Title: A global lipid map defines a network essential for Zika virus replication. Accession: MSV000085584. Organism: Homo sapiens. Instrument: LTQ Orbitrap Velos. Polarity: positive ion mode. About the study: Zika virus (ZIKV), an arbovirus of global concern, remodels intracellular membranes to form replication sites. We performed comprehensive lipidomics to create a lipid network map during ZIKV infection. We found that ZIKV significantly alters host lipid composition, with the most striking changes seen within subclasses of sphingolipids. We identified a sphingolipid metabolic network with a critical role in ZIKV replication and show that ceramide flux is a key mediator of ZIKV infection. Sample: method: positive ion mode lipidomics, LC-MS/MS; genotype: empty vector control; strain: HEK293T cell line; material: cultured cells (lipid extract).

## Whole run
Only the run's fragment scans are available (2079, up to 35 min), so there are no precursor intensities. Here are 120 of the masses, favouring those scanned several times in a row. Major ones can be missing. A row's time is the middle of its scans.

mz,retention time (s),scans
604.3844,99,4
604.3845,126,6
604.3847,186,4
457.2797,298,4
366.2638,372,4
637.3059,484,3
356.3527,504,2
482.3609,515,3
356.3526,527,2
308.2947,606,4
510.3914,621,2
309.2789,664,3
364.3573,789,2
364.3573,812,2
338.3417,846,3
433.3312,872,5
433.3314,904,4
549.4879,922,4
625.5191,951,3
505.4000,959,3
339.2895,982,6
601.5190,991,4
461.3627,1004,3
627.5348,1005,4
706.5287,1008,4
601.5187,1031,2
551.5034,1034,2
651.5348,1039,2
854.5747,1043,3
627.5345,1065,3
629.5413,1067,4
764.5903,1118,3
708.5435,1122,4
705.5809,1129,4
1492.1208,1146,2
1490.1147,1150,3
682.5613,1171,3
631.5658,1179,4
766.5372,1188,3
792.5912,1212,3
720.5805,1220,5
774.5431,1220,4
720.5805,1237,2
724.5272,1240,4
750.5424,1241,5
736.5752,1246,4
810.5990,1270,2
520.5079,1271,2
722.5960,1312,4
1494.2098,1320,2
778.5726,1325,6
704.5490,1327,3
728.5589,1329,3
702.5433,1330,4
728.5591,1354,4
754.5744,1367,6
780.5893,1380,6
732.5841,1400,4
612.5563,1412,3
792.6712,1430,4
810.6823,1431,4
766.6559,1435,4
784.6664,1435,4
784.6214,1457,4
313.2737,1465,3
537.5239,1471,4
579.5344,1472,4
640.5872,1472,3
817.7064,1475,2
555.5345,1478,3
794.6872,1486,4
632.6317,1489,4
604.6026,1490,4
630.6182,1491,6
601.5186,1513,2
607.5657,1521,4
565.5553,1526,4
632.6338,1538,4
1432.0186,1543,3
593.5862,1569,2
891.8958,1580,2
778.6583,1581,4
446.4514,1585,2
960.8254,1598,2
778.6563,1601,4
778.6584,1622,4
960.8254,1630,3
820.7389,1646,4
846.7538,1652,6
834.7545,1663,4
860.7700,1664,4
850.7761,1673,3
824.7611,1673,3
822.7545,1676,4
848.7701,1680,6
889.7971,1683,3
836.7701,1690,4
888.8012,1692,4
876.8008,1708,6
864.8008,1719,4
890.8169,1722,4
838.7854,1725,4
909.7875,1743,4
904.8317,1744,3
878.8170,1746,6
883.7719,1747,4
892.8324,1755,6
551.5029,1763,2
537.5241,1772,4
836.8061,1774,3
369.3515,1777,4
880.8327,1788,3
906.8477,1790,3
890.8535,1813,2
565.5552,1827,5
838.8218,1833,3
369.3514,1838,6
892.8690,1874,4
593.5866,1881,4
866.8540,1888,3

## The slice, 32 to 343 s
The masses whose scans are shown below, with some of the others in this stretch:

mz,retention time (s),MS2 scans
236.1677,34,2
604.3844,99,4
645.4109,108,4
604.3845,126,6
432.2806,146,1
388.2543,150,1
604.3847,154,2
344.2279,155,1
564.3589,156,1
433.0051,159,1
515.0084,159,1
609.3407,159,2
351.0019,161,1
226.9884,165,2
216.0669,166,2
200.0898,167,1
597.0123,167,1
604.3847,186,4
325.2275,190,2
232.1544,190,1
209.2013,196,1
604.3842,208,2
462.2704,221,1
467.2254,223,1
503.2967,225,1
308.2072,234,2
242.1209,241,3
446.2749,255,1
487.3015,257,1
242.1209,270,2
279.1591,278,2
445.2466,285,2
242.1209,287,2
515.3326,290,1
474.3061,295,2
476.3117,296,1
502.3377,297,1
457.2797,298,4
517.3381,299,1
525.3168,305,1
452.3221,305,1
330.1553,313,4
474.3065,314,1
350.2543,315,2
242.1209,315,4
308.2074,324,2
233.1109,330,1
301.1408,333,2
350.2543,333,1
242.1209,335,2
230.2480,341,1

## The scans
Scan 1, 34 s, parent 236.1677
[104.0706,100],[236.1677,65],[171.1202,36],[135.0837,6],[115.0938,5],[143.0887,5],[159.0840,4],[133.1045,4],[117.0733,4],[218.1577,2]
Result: Best formula C11H25NO2S as [M+H]+; not identified further.
Annotated peaks:
236.1677 C11H26NO2S+ (precursor)
171.1202 C10H19S+
143.0887 C8H15S+
135.0837 C6H15OS+
104.0706 C4H10NO2+

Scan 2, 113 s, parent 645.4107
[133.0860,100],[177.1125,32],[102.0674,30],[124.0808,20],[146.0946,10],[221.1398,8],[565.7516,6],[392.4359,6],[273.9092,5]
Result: The ion is C36H57N2O8+. This ion alone may not settle the call.

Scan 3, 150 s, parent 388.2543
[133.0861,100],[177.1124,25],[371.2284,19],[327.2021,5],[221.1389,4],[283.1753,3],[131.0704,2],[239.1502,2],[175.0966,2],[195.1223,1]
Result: [M+NH4]+ of C16H34O9: Octaethylene glycol, OCCOCCOCCOCCOCCOCCOCCOCCO. Likely class: Organooxygen compounds.
Annotated peaks:
371.2284 C16H35O9+
327.2021 C14H31O8+ from *OCCOCCOCCOCCOCCOCCOCCO
177.1124 C8H17O4+ from *CCOCCOCCOCCO
133.0861 C6H13O3+ from *CCOCCOCCO
Chance of each structure for C16H34O9 [M+NH4]+:
Octaethylene glycol, OCCOCCOCCOCCOCCOCCOCCOCCO: 0.92
something else: 0.08

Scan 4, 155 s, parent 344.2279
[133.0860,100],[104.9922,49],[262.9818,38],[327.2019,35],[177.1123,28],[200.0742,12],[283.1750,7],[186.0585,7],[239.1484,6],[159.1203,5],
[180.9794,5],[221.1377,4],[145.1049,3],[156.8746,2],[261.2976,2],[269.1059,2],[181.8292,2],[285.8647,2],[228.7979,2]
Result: [M+NH4]+ of C14H30O8: heptaethylene glycol, OCCOCCOCCOCCOCCOCCOCCO. Likely class: Organooxygen compounds.
Annotated peaks:
327.2019 C14H31O8+
283.1750 C12H27O7+ from *OCCOCCOCCOCCOCCOCCO
239.1484 C10H23O6+ from *OCCOCCOCCOCCOCCO
177.1123 C8H17O4+ from *CCOCCOCCOCCO
133.0860 C6H13O3+ from *CCOCCOCCO
Chance of each structure for C14H30O8 [M+NH4]+:
heptaethylene glycol, OCCOCCOCCOCCOCCOCCOCCO: 0.92
something else: 0.08

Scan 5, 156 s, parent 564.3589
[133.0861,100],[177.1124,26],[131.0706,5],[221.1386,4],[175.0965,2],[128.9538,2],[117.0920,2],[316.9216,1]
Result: [M+NH4]+ of C24H50O13: dodecaethylene glycol, OCCOCCOCCOCCOCCOCCOCCOCCOCCOCCOCCOCCO. Likely class: Organooxygen compounds.
Annotated peaks:
177.1124 C8H17O4+ from *CCOCCOCCOCCO
133.0861 C6H13O3+ from *CCOCCOCCO
131.0706 C6H11O3+
Chance of each structure for C24H50O13 [M+NH4]+:
dodecaethylene glycol, OCCOCCOCCOCCOCCOCCOCCOCCOCCOCCOCCOCCO: 0.92
something else: 0.08

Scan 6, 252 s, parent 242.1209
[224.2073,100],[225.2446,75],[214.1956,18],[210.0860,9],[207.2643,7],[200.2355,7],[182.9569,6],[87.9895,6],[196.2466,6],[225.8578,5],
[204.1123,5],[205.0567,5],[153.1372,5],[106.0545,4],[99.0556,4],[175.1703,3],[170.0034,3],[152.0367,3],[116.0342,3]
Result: Ion formula probably C12H20NO2S+. This scan alone may not settle the call. Much of the strong signal is not assigned to this ion.

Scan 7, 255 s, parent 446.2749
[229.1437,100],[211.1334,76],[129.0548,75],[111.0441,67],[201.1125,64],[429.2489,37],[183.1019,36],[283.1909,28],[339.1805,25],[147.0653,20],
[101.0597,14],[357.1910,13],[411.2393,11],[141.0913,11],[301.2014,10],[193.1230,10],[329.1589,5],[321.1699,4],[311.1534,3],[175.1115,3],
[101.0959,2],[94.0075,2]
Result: C22H40NO8+; most likely C22H36O8 as [M+NH4]+. No structure assigned.
Annotated peaks:
429.2489 C22H37O8+
411.2393 C22H35O7+
357.1910 C18H29O7+
329.1589 C16H25O7+
301.2014 C16H29O5+
283.1909 C16H27O4+
229.1437 C12H21O4+
211.1334 C12H19O3+
201.1125 C10H17O4+
193.1230 C12H17O2+
183.1019 C10H15O3+
147.0653 C6H11O4+
141.0913 C8H13O2+
129.0548 C6H9O3+
111.0441 C6H7O2+
101.0597 C5H9O2+
Chance of each structure for C22H36O8 [M+NH4]+:
O=C1CCCCC(=O)OCCCCOC(=O)CCCCC(=O)OCCCCCCO1 (in silico): 0.09
CC1(C)COC(=O)CCCCC(=O)OCC(C)(C)COC(=O)CCCCC(=O)OC1: 0.04
O=C1CCCCCCC(=O)OCCCCOC(=O)CCCCC(=O)OCCCCO1 (in silico): 0.03
something else: 0.84

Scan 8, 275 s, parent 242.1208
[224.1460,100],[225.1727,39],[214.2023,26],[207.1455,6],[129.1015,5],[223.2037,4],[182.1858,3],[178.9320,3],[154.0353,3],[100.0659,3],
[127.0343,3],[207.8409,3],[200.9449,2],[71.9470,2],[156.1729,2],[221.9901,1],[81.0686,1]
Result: Ion formula probably C12H20NO2S+. This scan alone may not settle the call. Much of the strong signal is not assigned to this ion.

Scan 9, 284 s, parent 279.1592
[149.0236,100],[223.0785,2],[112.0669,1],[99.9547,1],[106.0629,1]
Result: C16H23O4+; most likely C16H22O4 as [M+H]+. No structure assigned. Likely class: Benzene and substituted derivatives.
Annotated peaks:
149.0236 C8H5O3+
Chance of each structure for C16H22O4 [M+H]+:
Dibutyl phthalate, CCCCOC(=O)c1ccccc1C(=O)OCCCC: 0.27
Diisobutyl phthalate, CC(C)COC(=O)c1ccccc1C(=O)OCC(C)C: 0.08
Octyl hydrogen phthalate, CCCCCCCCOC(=O)c1ccccc1C(=O)O: 0.07
something else: 0.58

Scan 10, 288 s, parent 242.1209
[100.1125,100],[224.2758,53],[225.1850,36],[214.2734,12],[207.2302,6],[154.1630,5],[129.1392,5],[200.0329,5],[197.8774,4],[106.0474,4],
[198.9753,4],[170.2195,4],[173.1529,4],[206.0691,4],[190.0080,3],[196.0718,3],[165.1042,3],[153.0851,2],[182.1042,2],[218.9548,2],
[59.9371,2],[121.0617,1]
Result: C12H20NO2S+; most likely C12H19NO2S as [M+H]+. No structure assigned. Much of the strong signal is not assigned to this ion.

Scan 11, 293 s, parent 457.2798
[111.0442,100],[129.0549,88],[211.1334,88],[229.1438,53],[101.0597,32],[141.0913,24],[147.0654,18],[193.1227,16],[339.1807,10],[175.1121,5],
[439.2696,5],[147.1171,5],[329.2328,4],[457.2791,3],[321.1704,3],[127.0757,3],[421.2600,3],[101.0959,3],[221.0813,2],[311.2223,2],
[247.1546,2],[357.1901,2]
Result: Ion formula probably C24H41O8+.
Annotated peaks:
457.2791 C24H41O8+ (precursor)
439.2696 C24H39O7+
339.1807 C18H27O6+
229.1438 C12H21O4+
211.1334 C12H19O3+
193.1227 C12H17O2+
175.1121 C12H15O+
147.1171 C11H15+
147.0654 C6H11O4+
141.0913 C8H13O2+
129.0549 C6H9O3+
111.0442 C6H7O2+
101.0597 C5H9O2+

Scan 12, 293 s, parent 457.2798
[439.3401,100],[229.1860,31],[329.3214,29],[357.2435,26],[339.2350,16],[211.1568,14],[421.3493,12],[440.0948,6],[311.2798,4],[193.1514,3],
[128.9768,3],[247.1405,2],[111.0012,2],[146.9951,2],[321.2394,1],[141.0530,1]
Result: Ion formula probably C24H41O8+. This scan alone may not settle the call. Much of the strong signal is not assigned to this ion.

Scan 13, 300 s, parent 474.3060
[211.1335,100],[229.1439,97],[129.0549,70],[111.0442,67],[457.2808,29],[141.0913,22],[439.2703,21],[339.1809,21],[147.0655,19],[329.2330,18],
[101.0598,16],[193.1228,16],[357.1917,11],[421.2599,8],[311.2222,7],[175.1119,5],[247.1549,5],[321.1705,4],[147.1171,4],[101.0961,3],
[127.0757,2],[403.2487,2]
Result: The ion is C24H44NO8+.
Annotated peaks:
457.2808 C24H41O8+
439.2703 C24H39O7+
421.2599 C24H37O6+
357.1917 C18H29O7+
329.2330 C18H33O5+
311.2222 C18H31O4+
247.1549 C12H23O5+
229.1439 C12H21O4+
211.1335 C12H19O3+
193.1228 C12H17O2+
175.1119 C12H15O+
147.0655 C6H11O4+
141.0913 C8H13O2+
129.0549 C6H9O3+
111.0442 C6H7O2+
101.0598 C5H9O2+

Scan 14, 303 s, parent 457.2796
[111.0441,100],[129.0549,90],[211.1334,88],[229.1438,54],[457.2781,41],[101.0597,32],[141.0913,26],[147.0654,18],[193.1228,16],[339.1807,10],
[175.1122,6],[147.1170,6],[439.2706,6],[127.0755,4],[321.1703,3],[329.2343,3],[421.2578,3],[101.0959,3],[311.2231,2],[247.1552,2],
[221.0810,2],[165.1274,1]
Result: Ion formula probably C24H41O8+.
Annotated peaks:
457.2781 C24H41O8+ (precursor)
439.2706 C24H39O7+
339.1807 C18H27O6+
229.1438 C12H21O4+
211.1334 C12H19O3+
193.1228 C12H17O2+
175.1122 C12H15O+
147.1170 C11H15+
147.0654 C6H11O4+
141.0913 C8H13O2+
129.0549 C6H9O3+
111.0441 C6H7O2+
101.0597 C5H9O2+

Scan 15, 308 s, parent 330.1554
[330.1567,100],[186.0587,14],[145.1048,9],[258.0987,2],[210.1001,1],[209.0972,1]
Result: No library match. Tentative formulas, best first: C16H28NO2S2+ 0.22.

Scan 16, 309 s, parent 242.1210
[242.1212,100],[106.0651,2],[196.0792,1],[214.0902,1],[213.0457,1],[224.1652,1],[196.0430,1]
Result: Ion formula probably C12H20NO2S+. This spectrum alone may not be enough to confirm it.
Annotated peaks:
242.1212 C12H20NO2S+ (precursor)
214.0902 C10H16NO2S+
196.0792 C10H14NOS+
106.0651 C7H8N+

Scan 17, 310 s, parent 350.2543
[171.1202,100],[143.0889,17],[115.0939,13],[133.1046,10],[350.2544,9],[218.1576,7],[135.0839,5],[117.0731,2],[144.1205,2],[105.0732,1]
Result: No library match. Tentative formulas, best first: C18H40NOS2+ 0.21.

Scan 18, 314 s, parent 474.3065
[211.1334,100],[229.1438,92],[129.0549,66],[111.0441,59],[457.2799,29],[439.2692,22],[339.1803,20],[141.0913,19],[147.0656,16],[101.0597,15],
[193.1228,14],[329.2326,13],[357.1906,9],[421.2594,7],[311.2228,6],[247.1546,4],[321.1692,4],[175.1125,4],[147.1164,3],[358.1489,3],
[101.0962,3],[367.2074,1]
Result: The ion is C24H44NO8+.
Annotated peaks:
457.2799 C24H41O8+
439.2692 C24H39O7+
421.2594 C24H37O6+
357.1906 C18H29O7+
329.2326 C18H33O5+
311.2228 C18H31O4+
247.1546 C12H23O5+
229.1438 C12H21O4+
211.1334 C12H19O3+
193.1228 C12H17O2+
147.0656 C6H11O4+
141.0913 C8H13O2+
129.0549 C6H9O3+
111.0441 C6H7O2+
101.0597 C5H9O2+

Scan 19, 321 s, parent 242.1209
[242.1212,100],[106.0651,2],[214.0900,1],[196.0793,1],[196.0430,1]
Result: C12H20NO2S+; most likely C12H19NO2S as [M+H]+. No structure assigned. Likely class: Benzene and substituted derivatives. This scan alone may not settle the call.
Annotated peaks:
242.1212 C12H20NO2S+ (precursor)
214.0900 C10H16NO2S+
196.0793 C10H14NOS+
106.0651 C7H8N+

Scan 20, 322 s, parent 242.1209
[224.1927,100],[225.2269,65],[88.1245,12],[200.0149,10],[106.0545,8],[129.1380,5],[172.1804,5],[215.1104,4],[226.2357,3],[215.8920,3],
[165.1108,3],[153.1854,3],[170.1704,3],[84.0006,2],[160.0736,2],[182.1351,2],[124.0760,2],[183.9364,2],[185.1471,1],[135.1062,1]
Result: Ion formula probably C12H20NO2S+. This scan alone may not settle the call. Much of the strong signal is not assigned to this ion.

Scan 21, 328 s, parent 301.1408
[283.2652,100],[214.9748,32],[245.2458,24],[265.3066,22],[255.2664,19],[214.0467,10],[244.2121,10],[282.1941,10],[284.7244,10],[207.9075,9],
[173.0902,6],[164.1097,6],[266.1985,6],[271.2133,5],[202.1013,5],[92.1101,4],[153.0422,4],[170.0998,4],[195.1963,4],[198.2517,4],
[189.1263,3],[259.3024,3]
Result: The ion is C16H22NaO4+. This ion alone may not settle the call. Much of the strong signal is not assigned to this ion.

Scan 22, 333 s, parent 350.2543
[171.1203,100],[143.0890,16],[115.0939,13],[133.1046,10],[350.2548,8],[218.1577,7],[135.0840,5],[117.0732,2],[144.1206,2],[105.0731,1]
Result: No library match. Tentative formulas, best first: C18H40NOS2+ 0.20.

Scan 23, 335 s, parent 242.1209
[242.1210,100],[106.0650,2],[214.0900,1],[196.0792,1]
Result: Ion formula probably C12H20NO2S+. This scan alone may not settle the call.
Annotated peaks:
242.1210 C12H20NO2S+ (precursor)
214.0900 C10H16NO2S+
196.0792 C10H14NOS+
106.0650 C7H8N+

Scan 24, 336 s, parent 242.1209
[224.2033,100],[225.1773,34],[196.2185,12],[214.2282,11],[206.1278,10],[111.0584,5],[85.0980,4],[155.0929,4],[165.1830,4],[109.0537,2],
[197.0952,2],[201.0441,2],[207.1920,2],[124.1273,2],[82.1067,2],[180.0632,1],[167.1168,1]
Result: Ion formula probably C12H20NO2S+. This scan alone may not settle the call. Much of the strong signal is not assigned to this ion.

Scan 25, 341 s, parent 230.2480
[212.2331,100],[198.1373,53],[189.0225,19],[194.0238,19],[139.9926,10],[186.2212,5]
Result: Ion formula probably C14H32NO+. Much of the strong signal is not assigned to this ion.

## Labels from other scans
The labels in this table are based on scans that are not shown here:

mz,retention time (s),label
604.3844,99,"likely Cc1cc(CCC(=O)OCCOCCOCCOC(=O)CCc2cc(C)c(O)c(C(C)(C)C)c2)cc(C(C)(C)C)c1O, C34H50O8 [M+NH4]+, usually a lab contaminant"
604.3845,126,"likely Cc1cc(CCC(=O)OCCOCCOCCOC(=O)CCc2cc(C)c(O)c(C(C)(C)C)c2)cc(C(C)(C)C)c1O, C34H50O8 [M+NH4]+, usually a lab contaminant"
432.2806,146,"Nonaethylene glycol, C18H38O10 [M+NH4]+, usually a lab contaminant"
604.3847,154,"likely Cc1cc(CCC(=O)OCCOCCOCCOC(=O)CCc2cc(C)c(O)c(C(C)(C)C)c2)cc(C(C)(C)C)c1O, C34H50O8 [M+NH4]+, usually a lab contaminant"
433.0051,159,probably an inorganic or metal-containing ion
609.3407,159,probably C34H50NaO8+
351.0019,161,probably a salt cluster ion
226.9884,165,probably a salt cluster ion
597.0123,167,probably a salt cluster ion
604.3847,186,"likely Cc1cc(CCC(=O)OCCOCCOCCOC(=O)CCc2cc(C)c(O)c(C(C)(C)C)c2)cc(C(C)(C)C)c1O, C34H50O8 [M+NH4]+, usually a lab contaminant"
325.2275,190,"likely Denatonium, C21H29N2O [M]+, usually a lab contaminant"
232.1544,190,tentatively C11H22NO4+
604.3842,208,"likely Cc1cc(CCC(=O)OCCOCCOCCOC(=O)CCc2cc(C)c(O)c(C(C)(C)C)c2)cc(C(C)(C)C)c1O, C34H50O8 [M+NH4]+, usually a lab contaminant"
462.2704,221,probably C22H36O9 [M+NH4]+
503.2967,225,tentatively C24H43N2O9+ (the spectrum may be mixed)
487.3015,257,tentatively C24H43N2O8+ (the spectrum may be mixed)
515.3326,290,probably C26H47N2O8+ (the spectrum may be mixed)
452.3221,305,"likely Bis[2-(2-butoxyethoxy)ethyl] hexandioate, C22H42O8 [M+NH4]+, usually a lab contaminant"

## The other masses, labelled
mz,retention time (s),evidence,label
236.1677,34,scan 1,probably C11H25NO2S [M+H]+
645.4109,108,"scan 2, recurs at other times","probably C36H57N2O8+ (perhaps background, or a peak's tail)"
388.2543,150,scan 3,"Octaethylene glycol, C16H34O9 [M+NH4]+, usually a lab contaminant"
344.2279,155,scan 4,"heptaethylene glycol, C14H30O8 [M+NH4]+, usually a lab contaminant"
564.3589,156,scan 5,"dodecaethylene glycol, C24H50O13 [M+NH4]+, usually a lab contaminant"
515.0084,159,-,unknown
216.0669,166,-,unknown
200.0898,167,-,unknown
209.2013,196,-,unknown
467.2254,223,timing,probably [M+Na]+ of the molecule that gives 462.2704 (C22H36O9)
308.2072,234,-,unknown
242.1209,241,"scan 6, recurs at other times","tentatively C12H20NO2S+ (the spectrum may be mixed) (perhaps background, or a peak's tail)"
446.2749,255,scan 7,probably C22H36O8 [M+NH4]+
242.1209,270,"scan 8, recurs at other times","tentatively C12H20NO2S+ (the spectrum may be mixed) (perhaps background, or a peak's tail)"
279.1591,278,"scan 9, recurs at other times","probably C16H22O4 [M+H]+ (perhaps background, or a peak's tail)"
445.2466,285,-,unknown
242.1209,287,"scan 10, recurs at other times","probably C12H19NO2S [M+H]+ (the spectrum may be mixed) (perhaps background, or a peak's tail)"
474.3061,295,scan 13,C24H44NO8+
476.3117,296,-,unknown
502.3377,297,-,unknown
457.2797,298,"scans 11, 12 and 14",tentatively C24H41O8+
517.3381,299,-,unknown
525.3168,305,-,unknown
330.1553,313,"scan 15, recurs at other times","unknown (perhaps background, or a peak's tail)"
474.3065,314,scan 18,C24H44NO8+
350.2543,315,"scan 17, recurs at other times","unknown (perhaps background, or a peak's tail)"
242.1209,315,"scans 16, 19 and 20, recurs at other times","probably C12H19NO2S [M+H]+ (perhaps background, or a peak's tail)"
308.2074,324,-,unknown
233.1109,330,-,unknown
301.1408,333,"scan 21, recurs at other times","probably C16H22NaO4+ (the spectrum may be mixed) (perhaps background, or a peak's tail)"
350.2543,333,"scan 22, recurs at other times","unknown (perhaps background, or a peak's tail)"
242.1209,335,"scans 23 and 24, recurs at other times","tentatively C12H20NO2S+ (perhaps background, or a peak's tail)"
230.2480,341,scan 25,tentatively C14H32NO+ (the spectrum may be mixed)

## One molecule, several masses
- At 221 s, 2 masses probably come from one molecule, C22H36O9: 462.2704 [M+NH4]+ and 467.2254 [M+Na]+.